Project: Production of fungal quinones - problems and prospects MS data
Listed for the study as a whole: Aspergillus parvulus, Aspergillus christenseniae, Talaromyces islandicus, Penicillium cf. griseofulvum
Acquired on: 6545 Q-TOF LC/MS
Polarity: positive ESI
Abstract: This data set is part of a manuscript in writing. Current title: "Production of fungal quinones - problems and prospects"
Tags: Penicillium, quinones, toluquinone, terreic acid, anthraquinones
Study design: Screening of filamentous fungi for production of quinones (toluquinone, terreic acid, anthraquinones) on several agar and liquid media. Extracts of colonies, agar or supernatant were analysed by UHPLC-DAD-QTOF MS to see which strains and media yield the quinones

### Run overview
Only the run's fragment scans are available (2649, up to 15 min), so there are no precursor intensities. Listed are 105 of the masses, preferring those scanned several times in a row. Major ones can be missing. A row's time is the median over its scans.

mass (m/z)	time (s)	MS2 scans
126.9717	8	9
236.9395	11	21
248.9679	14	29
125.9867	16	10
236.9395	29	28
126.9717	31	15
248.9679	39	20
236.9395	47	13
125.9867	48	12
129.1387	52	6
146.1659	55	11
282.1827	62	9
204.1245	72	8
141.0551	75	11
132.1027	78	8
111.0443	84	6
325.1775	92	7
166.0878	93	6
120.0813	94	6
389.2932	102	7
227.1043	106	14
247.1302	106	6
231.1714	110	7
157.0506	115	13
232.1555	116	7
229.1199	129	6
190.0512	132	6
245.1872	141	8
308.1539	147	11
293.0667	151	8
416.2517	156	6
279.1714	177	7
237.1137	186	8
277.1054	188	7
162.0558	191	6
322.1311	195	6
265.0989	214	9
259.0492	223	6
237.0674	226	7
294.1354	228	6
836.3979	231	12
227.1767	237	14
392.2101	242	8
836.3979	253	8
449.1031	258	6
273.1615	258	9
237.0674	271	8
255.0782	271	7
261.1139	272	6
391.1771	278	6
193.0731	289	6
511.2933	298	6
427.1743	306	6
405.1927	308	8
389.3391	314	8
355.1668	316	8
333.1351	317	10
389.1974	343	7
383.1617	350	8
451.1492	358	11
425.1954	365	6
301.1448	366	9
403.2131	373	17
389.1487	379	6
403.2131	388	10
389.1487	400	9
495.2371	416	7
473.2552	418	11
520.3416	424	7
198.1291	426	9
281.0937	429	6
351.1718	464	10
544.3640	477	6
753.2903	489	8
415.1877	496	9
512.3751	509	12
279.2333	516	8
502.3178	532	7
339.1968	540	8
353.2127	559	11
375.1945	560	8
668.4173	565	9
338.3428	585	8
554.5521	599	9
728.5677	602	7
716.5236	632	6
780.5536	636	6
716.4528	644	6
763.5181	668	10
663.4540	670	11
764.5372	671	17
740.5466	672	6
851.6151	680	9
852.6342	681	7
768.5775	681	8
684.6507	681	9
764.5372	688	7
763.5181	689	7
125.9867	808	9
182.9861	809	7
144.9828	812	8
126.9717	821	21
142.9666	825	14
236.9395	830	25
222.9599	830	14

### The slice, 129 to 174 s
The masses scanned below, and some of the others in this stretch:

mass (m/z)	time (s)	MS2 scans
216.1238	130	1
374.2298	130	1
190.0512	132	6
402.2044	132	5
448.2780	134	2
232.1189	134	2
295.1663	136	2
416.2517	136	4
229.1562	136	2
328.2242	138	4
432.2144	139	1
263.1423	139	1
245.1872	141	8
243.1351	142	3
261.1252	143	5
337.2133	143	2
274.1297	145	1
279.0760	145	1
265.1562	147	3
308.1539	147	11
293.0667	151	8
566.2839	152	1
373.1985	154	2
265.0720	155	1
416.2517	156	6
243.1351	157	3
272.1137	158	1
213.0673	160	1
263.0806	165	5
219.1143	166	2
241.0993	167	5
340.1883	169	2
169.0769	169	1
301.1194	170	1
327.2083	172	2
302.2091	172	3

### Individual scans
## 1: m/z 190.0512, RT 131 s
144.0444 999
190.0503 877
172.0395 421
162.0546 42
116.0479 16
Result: [M+H]+ of C10H7NO3, probably Kynurenic acid, O=C(O)c1cc(=O)c2ccccc2[nH]1. (p = 0.78).
Candidates for C10H7NO3 [M+H]+, with the chance of each:
  Kynurenic acid, O=C(O)c1cc(=O)c2ccccc2[nH]1, p=78%
  8-hydroxy-2-quinolinecarboxylic acid, O=C(O)c1ccc2cccc(O)c2n1, p=4%
  other, p=18%
Peak formulas, by exact mass:
  144.0444 C9H6NO+
  162.0546 C9H8NO2+
  172.0395 C10H6NO2+
  190.0503 precursor

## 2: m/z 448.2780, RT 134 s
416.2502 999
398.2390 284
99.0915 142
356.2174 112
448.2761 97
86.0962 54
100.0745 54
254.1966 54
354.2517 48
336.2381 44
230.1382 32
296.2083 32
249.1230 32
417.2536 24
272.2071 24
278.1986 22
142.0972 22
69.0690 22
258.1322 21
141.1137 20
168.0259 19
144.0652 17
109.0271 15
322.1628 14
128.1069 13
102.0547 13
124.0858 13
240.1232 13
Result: Ion formula probably C19H38N5O7+. (p = 0.61).
Peak formulas, by exact mass:
  86.0962 C5H12N+
  99.0915 C5H11N2+
  100.0745 C5H10NO+
  254.1966 C12H24N5O+
  356.2174 C17H30N3O5+
  398.2390 C18H32N5O5+
  416.2502 C18H34N5O6+
  448.2761 precursor

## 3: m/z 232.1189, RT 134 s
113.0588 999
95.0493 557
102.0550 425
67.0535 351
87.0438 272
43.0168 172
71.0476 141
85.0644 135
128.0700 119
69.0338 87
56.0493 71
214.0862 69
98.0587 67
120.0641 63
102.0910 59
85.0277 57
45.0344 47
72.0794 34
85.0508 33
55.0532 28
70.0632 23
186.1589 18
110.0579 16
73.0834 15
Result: Ion C10H18NO5+, likely [M+H]+ of C10H17NO5; structure open. (p = 0.88).
Candidates for C10H17NO5 [M+H]+, with the chance of each:
  CC(=CC(=O)N(O)CCCC(=O)O)CCO (in silico), p=18%
  other, p=82%
Peak formulas, by exact mass:
  43.0168 C2H3O+
  45.0344 C2H5O+
  56.0493 C3H6N+
  67.0535 C5H7+
  69.0338 C4H5O+
  85.0277 C4H5O2+
  85.0644 C5H9O+
  87.0438 C4H7O2+
  95.0493 C6H7O+
  102.0550 C4H8NO2+
  102.0910 C5H12NO+
  113.0588 C6H9O2+
  128.0700 C6H10NO2+

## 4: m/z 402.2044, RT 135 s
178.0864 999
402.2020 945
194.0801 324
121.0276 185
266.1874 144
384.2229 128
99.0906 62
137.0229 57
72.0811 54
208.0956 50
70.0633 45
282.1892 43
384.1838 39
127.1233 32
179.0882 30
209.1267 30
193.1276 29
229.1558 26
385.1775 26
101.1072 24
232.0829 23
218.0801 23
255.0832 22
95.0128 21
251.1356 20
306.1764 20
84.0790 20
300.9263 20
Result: Ion formula probably C21H28N3O5+. (p = 0.70). Class: Benzene and substituted derivatives.
Peak formulas, by exact mass:
  72.0811 C4H10N+
  99.0906 C5H11N2+
  121.0276 C7H5O2+
  137.0229 C7H5O3+
  178.0864 C10H12NO2+
  194.0801 C10H12NO3+
  208.0956 C11H14NO3+
  402.2020 precursor

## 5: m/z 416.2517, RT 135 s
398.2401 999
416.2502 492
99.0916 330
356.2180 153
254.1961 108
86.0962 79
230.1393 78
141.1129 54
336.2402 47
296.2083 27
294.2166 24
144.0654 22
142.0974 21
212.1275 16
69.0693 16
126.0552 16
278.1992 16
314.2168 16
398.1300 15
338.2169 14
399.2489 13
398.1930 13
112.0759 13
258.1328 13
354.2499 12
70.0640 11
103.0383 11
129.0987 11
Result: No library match. Tentative formulas, best first: C18H34N5O6+ 0.30. Mass differences fit C6H10O5 to 254.1961. Low-mass fragments fit 99.0916 C5H11N2+, 86.0962 C5H12N+.

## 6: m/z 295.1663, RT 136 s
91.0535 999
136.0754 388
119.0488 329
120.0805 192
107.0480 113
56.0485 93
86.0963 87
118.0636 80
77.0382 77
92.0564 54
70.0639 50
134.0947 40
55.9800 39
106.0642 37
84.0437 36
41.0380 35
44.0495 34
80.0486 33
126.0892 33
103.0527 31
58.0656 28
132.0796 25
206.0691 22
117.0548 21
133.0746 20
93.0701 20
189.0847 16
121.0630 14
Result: [M+H]+ of C15H22N2O4; probably H-Tyr-Leu-OH, CC(C)CC(NC(=O)C(N)Cc1ccc(O)cc1)C(=O)O or a near isomer. (p = 0.82). Class: Carboxylic acids and derivatives.
Candidates for C15H22N2O4 [M+H]+, with the chance of each:
  H-Tyr-Leu-OH, CC(C)CC(NC(=O)C(N)Cc1ccc(O)cc1)C(=O)O, p=36%
  other, p=64%
Peak formulas, by exact mass:
  56.0485 C3H6N+
  70.0639 C4H8N+
  77.0382 C6H5+
  86.0963 C5H12N+
  91.0535 C7H7+
  107.0480 C7H7O+
  119.0488 C8H7O+
  120.0805 C8H10N+
  136.0754 C8H10NO+

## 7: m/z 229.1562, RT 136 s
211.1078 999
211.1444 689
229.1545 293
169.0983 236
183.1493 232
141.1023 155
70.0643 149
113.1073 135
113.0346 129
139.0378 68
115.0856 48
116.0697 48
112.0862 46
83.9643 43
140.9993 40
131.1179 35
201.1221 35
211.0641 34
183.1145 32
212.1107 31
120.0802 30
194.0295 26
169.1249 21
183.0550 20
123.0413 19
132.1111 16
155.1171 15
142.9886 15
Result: The ion is C11H21N2O3+. (p = 0.96). Class: Carboxylic acids and derivatives.
Peak formulas, by exact mass:
  70.0643 C4H8N+
  113.0346 C4H5N2O2+
  113.1073 C6H13N2+
  115.0856 C5H11N2O+
  116.0697 C5H10NO2+
  141.1023 C7H13N2O+
  183.1493 C10H19N2O+
  211.1444 C11H19N2O2+
  229.1545 precursor

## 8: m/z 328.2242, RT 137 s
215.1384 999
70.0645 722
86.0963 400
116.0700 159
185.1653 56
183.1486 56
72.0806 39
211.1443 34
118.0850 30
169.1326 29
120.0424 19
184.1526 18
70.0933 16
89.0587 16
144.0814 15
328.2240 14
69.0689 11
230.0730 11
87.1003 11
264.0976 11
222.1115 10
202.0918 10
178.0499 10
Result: Ion C16H30N3O4+, likely [M+H]+ of C16H29N3O4; structure open. (p = 0.98).
Candidates for C16H29N3O4 [M+H]+, with the chance of each:
  Ile-Pro-Val, CCC(C)C(N)C(=O)N1CCCC1C(=O)NC(C(=O)O)C(C)C, p=28%
  Leu-Pro-Val, CC(C)CC(N)C(=O)N1CCCC1C(=O)NC(C(=O)O)C(C)C, p=10%
  CCC(C)C(NC(=O)C1CCCN1C(=O)C(N)C(C)C)C(=O)O, p=3%
  other, p=59%
Peak formulas, by exact mass:
  70.0645 C4H8N+
  86.0963 C5H12N+
  116.0700 C5H10NO2+
  183.1486 C10H19N2O+
  185.1653 C10H21N2O+
  215.1384 C10H19N2O3+
  328.2240 precursor

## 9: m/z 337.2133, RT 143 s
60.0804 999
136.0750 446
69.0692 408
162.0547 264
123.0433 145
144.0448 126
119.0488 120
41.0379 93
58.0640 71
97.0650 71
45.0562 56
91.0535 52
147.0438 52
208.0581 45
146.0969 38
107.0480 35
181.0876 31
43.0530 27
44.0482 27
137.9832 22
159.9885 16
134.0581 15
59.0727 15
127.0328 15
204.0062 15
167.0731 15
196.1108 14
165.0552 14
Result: Ion formula probably C18H29N2O4+. (p = 0.66).
Peak formulas, by exact mass:
  41.0379 C3H5+
  58.0640 C3H8N+
  60.0804 C3H10N+
  69.0692 C5H9+
  91.0535 C7H7+
  97.0650 C6H9O+
  119.0488 C8H7O+
  123.0433 C7H7O2+
  136.0750 C8H10NO+
  144.0448 C9H6NO+
  147.0438 C9H7O2+
  162.0547 C9H8NO2+

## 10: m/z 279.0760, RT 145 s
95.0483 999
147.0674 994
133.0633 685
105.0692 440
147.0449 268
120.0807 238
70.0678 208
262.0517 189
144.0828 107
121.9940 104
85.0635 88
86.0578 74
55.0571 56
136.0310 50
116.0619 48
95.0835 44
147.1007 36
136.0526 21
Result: Ion C14H12N2NaO3+, likely [M+Na]+ of C14H12N2O3; structure open. This ion alone may not settle the call. (p = 0.88).
Peak formulas, by exact mass:
  95.0483 C6H7O+
  105.0692 C8H9+
  120.0807 C8H10N+
  133.0633 C9H9O+
  147.0674 C9H9NO+•

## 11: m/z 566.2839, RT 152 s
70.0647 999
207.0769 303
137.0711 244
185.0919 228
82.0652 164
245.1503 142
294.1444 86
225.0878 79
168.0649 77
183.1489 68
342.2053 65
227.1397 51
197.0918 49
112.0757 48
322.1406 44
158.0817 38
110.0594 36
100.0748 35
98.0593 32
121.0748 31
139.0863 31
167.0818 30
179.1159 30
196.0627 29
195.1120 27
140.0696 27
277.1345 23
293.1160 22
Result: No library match. No formula scored well. Low-mass fragments fit 82.0652 C5H8N+, 70.0647 C4H8N+.

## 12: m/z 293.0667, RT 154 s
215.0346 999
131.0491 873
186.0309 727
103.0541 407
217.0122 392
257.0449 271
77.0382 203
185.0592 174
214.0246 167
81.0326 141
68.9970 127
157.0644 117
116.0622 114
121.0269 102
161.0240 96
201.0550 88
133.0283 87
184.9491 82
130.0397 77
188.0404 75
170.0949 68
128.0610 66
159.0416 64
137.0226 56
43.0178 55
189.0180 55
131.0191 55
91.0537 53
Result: Ion C14H13O7+, likely [M+H]+ of C14H12O7; structure open. (p = 0.93).
Candidates for C14H12O7 [M+H]+, with the chance of each:
  CC(=O)CC(O)c1coc2cc(O)cc(C(=O)O)c2c1=O, p=23%
  3,4,5-triacetylphthalic acid, CC(=O)c1cc(C(=O)O)c(C(=O)O)c(C(C)=O)c1C(C)=O, p=3%
  other, p=74%
Peak formulas, by exact mass:
  43.0178 C2H3O+
  68.9970 C3HO2+
  77.0382 C6H5+
  81.0326 C5H5O+
  91.0537 C7H7+
  103.0541 C8H7+
  116.0622 C9H8+•
  131.0491 C9H7O+
  133.0283 C8H5O2+
  137.0226 C7H5O3+
  157.0644 C11H9O+
  161.0240 C9H5O3+
  185.0592 C12H9O2+
  186.0309 C11H6O3+•
  201.0550 C12H9O3+
  215.0346 C12H7O4+
  257.0449 C14H9O5+

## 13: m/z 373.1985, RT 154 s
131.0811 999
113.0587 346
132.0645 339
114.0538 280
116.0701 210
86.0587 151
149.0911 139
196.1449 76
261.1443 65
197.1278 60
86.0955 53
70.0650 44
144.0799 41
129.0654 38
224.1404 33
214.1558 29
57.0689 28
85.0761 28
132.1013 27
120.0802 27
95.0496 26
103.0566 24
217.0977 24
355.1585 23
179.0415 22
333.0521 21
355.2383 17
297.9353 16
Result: Ion C17H29N2O7+, likely [M+H]+ of C17H28N2O7; structure open. (p = 0.93).
Candidates for C17H28N2O7 [M+H]+, with the chance of each:
  CC(=CC(=O)N(O)CCCC(N)C(=O)OCCC(C)=CC(=O)O)CCO (in silico), p=15%
  CC(=CC(=O)OCCC(C)=CC(=O)N(O)CCCC(N)C(=O)O)CCO (in silico), p=3%
  other, p=82%
Peak formulas, by exact mass:
  70.0650 C4H8N+
  86.0587 C4H8NO+
  86.0955 C5H12N+
  113.0587 C6H9O2+
  114.0538 C5H8NO2+
  116.0701 C5H10NO2+
  131.0811 C5H11N2O2+
  132.0645 C5H10NO3+
  144.0799 C10H10N+
  149.0911 C5H13N2O3+
  197.1278 C10H17N2O2+
  261.1443 C11H21N2O5+

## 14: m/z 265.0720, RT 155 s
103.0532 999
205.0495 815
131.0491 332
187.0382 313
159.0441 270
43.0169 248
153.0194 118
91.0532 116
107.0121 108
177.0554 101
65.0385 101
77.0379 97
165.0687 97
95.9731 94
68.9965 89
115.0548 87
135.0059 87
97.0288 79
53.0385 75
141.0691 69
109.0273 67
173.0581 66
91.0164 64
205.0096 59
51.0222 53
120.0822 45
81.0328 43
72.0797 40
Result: Ion C13H13O6+, likely [M+H]+ of C13H12O6; structure open. (p = 0.96).
Peak formulas, by exact mass:
  43.0169 C2H3O+
  51.0222 C4H3+
  53.0385 C4H5+
  65.0385 C5H5+
  68.9965 C3HO2+
  77.0379 C6H5+
  81.0328 C5H5O+
  91.0532 C7H7+
  97.0288 C5H5O2+
  103.0532 C8H7+
  109.0273 C6H5O2+
  115.0548 C9H7+
  131.0491 C9H7O+
  141.0691 C11H9+
  159.0441 C10H7O2+
  173.0581 C11H9O2+
  187.0382 C11H7O3+
  205.0495 C11H9O4+

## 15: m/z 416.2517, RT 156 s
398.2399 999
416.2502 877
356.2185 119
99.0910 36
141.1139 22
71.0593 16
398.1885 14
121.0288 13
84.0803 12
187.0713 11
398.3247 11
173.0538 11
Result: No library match. No formula scored well. Mass differences fit H2O to 398.2399.

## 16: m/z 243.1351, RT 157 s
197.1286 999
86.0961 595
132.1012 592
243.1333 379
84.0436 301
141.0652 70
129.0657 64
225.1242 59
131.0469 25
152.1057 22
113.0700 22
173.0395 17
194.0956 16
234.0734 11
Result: Ion C11H19N2O4+, likely [M+H]+ of C11H18N2O4; structure open. (p = 0.83). Class: Carboxylic acids and derivatives.
Candidates for C11H18N2O4 [M+H]+, with the chance of each:
  3-(5-butan-2-yl-3,6-dioxopiperazin-2-yl)propanoic acid, CCC(C)C1NC(=O)C(CCC(=O)O)NC1=O, p=7%
  PyroglutamylIsoleucine, CCC(C)C(NC(=O)C1CCC(=O)N1)C(=O)O, p=6%
  Pyroglutamylleucine, CC(C)CC(NC(=O)C1CCC(=O)N1)C(=O)O, p=5%
  other, p=82%
Peak formulas, by exact mass:
  84.0436 C4H6NO+
  86.0961 C5H12N+
  129.0657 C5H9N2O2+
  132.1012 C6H14NO2+
  141.0652 C6H9N2O2+
  197.1286 C10H17N2O2+
  225.1242 C11H17N2O3+
  243.1333 precursor

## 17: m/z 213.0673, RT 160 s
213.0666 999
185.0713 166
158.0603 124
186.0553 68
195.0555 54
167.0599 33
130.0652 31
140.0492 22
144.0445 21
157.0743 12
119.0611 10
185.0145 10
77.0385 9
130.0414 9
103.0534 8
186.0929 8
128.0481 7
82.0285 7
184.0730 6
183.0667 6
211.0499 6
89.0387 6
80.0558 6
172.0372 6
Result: The ion is C12H9N2O2+. (p = 1.00).
Peak formulas, by exact mass:
  77.0385 C6H5+
  103.0534 C8H7+
  128.0481 C9H6N+
  130.0652 C9H8N+
  140.0492 C10H6N+
  144.0445 C9H6NO+
  158.0603 C10H8NO+
  167.0599 C11H7N2+
  185.0713 C11H9N2O+
  186.0553 C11H8NO2+
  195.0555 C12H7N2O+
  213.0666 precursor

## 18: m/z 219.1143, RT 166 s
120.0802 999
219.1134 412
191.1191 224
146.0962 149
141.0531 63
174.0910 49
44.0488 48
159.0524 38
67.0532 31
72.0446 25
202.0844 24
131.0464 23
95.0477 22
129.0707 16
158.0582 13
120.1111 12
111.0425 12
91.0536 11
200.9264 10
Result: The ion is C12H15N2O2+. (p = 1.00). Class: Carboxylic acids and derivatives.
Candidates for C12H14N2O2 [M+H]+, with the chance of each:
  Cyclo(L-Phe-Ala), CC1NC(=O)C(Cc2ccccc2)NC1=O, p=46%
  other, p=54%
Peak formulas, by exact mass:
  44.0488 C2H6N+
  120.0802 C8H10N+
  146.0962 C10H12N+
  174.0910 C11H12NO+
  219.1134 precursor

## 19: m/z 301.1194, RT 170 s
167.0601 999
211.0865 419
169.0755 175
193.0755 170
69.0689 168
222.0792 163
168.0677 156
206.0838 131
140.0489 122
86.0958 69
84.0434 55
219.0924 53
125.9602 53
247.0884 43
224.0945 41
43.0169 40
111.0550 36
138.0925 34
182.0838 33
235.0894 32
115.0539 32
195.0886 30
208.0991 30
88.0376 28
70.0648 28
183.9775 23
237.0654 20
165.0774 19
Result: Ion C16H17N2O4+, likely [M+H]+ of C16H16N2O4; structure open. (p = 0.97). Class: Harmala alkaloids.
Candidates for C16H16N2O4 [M+H]+, with the chance of each:
  3,4,5-trihydroxy-1-(9H-pyrido[3,4-b]indol-1-yl)pentan-1-one, O=C(CC(O)C(O)CO)c1nccc2c1[nH]c1ccccc12, p=51%
  other, p=49%
Peak formulas, by exact mass:
  69.0689 C5H9+
  84.0434 C4H6NO+
  140.0489 C10H6N+
  167.0601 C11H7N2+
  168.0677 C11H8N2+•
  169.0755 C11H9N2+
  193.0755 C13H9N2+
  206.0838 C14H10N2+•
  211.0865 C13H11N2O+
  219.0924 C15H11N2+
  222.0792 C14H10N2O+•

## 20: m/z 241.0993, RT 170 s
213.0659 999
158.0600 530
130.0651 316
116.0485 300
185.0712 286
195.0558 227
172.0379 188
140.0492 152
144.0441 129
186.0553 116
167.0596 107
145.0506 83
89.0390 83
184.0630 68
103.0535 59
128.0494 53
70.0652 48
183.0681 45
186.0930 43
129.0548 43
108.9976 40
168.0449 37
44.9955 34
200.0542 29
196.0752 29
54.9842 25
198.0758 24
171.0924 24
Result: The ion is C14H13N2O2+. (p = 0.98).
Peak formulas, by exact mass:
  70.0652 C4H8N+
  89.0390 C7H5+
  103.0535 C8H7+
  116.0485 C8H6N+
  128.0494 C9H6N+
  130.0651 C9H8N+
  140.0492 C10H6N+
  144.0441 C9H6NO+
  158.0600 C10H8NO+
  167.0596 C11H7N2+
  172.0379 C10H6NO2+
  185.0712 C11H9N2O+
  186.0553 C11H8NO2+
  195.0558 C12H7N2O+
  213.0659 C12H9N2O2+

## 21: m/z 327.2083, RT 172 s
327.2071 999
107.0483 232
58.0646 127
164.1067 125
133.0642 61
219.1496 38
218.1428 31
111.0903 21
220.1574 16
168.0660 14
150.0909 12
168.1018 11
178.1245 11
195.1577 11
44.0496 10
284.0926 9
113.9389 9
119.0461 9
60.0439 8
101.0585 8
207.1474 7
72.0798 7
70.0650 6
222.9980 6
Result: The ion is C20H27N2O2+. (p = 1.00).
Peak formulas, by exact mass:
  44.0496 C2H6N+
  58.0646 C3H8N+
  107.0483 C7H7O+
  111.0903 C6H11N2+
  133.0642 C9H9O+
  150.0909 C9H12NO+
  164.1067 C10H14NO+
  168.1018 C9H14NO2+
  219.1496 C13H19N2O+
  327.2071 precursor

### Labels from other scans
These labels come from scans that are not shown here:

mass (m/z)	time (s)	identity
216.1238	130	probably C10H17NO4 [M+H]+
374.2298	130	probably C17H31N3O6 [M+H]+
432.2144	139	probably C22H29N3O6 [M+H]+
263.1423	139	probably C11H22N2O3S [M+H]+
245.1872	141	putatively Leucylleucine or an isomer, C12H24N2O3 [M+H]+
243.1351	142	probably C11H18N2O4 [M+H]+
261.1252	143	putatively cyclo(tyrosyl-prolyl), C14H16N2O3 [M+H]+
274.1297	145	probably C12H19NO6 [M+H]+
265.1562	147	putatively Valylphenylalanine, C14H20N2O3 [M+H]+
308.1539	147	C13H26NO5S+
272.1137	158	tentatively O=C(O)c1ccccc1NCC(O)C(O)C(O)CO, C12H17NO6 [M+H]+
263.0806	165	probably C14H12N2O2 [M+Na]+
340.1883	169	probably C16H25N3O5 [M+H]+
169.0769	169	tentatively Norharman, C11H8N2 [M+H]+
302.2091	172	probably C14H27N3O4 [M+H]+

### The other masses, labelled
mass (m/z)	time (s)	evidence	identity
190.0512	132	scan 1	likely Kynurenic acid, C10H7NO3 [M+H]+
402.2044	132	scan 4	tentatively C21H28N3O5+
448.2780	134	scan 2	tentatively C19H38N5O7+
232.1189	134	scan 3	probably C10H17NO5 [M+H]+
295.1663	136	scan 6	likely H-Tyr-Leu-OH or an isomer, C15H22N2O4 [M+H]+
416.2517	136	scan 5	unassigned
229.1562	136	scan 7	C11H21N2O3+
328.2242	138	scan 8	probably C16H29N3O4 [M+H]+
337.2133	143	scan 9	tentatively C18H29N2O4+
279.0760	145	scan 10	probably C14H12N2O3 [M+Na]+
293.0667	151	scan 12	probably C14H12O7 [M+H]+
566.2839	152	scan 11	unassigned
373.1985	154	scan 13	probably C17H28N2O7 [M+H]+
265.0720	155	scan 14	probably C13H12O6 [M+H]+
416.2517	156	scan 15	unassigned
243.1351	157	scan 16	probably C11H18N2O4 [M+H]+
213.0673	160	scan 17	C12H9N2O2+
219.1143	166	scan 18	C12H15N2O2+
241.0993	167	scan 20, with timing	probably [M+H]+ of the molecule that gives 263.0806 (C14H12N2O2)
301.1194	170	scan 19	probably C16H16N2O4 [M+H]+
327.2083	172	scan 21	C20H27N2O2+

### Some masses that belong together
- At 165 s, 2 masses probably come from one molecule, C14H12N2O2: 263.0806 [M+Na]+ and 241.0993 [M+H]+.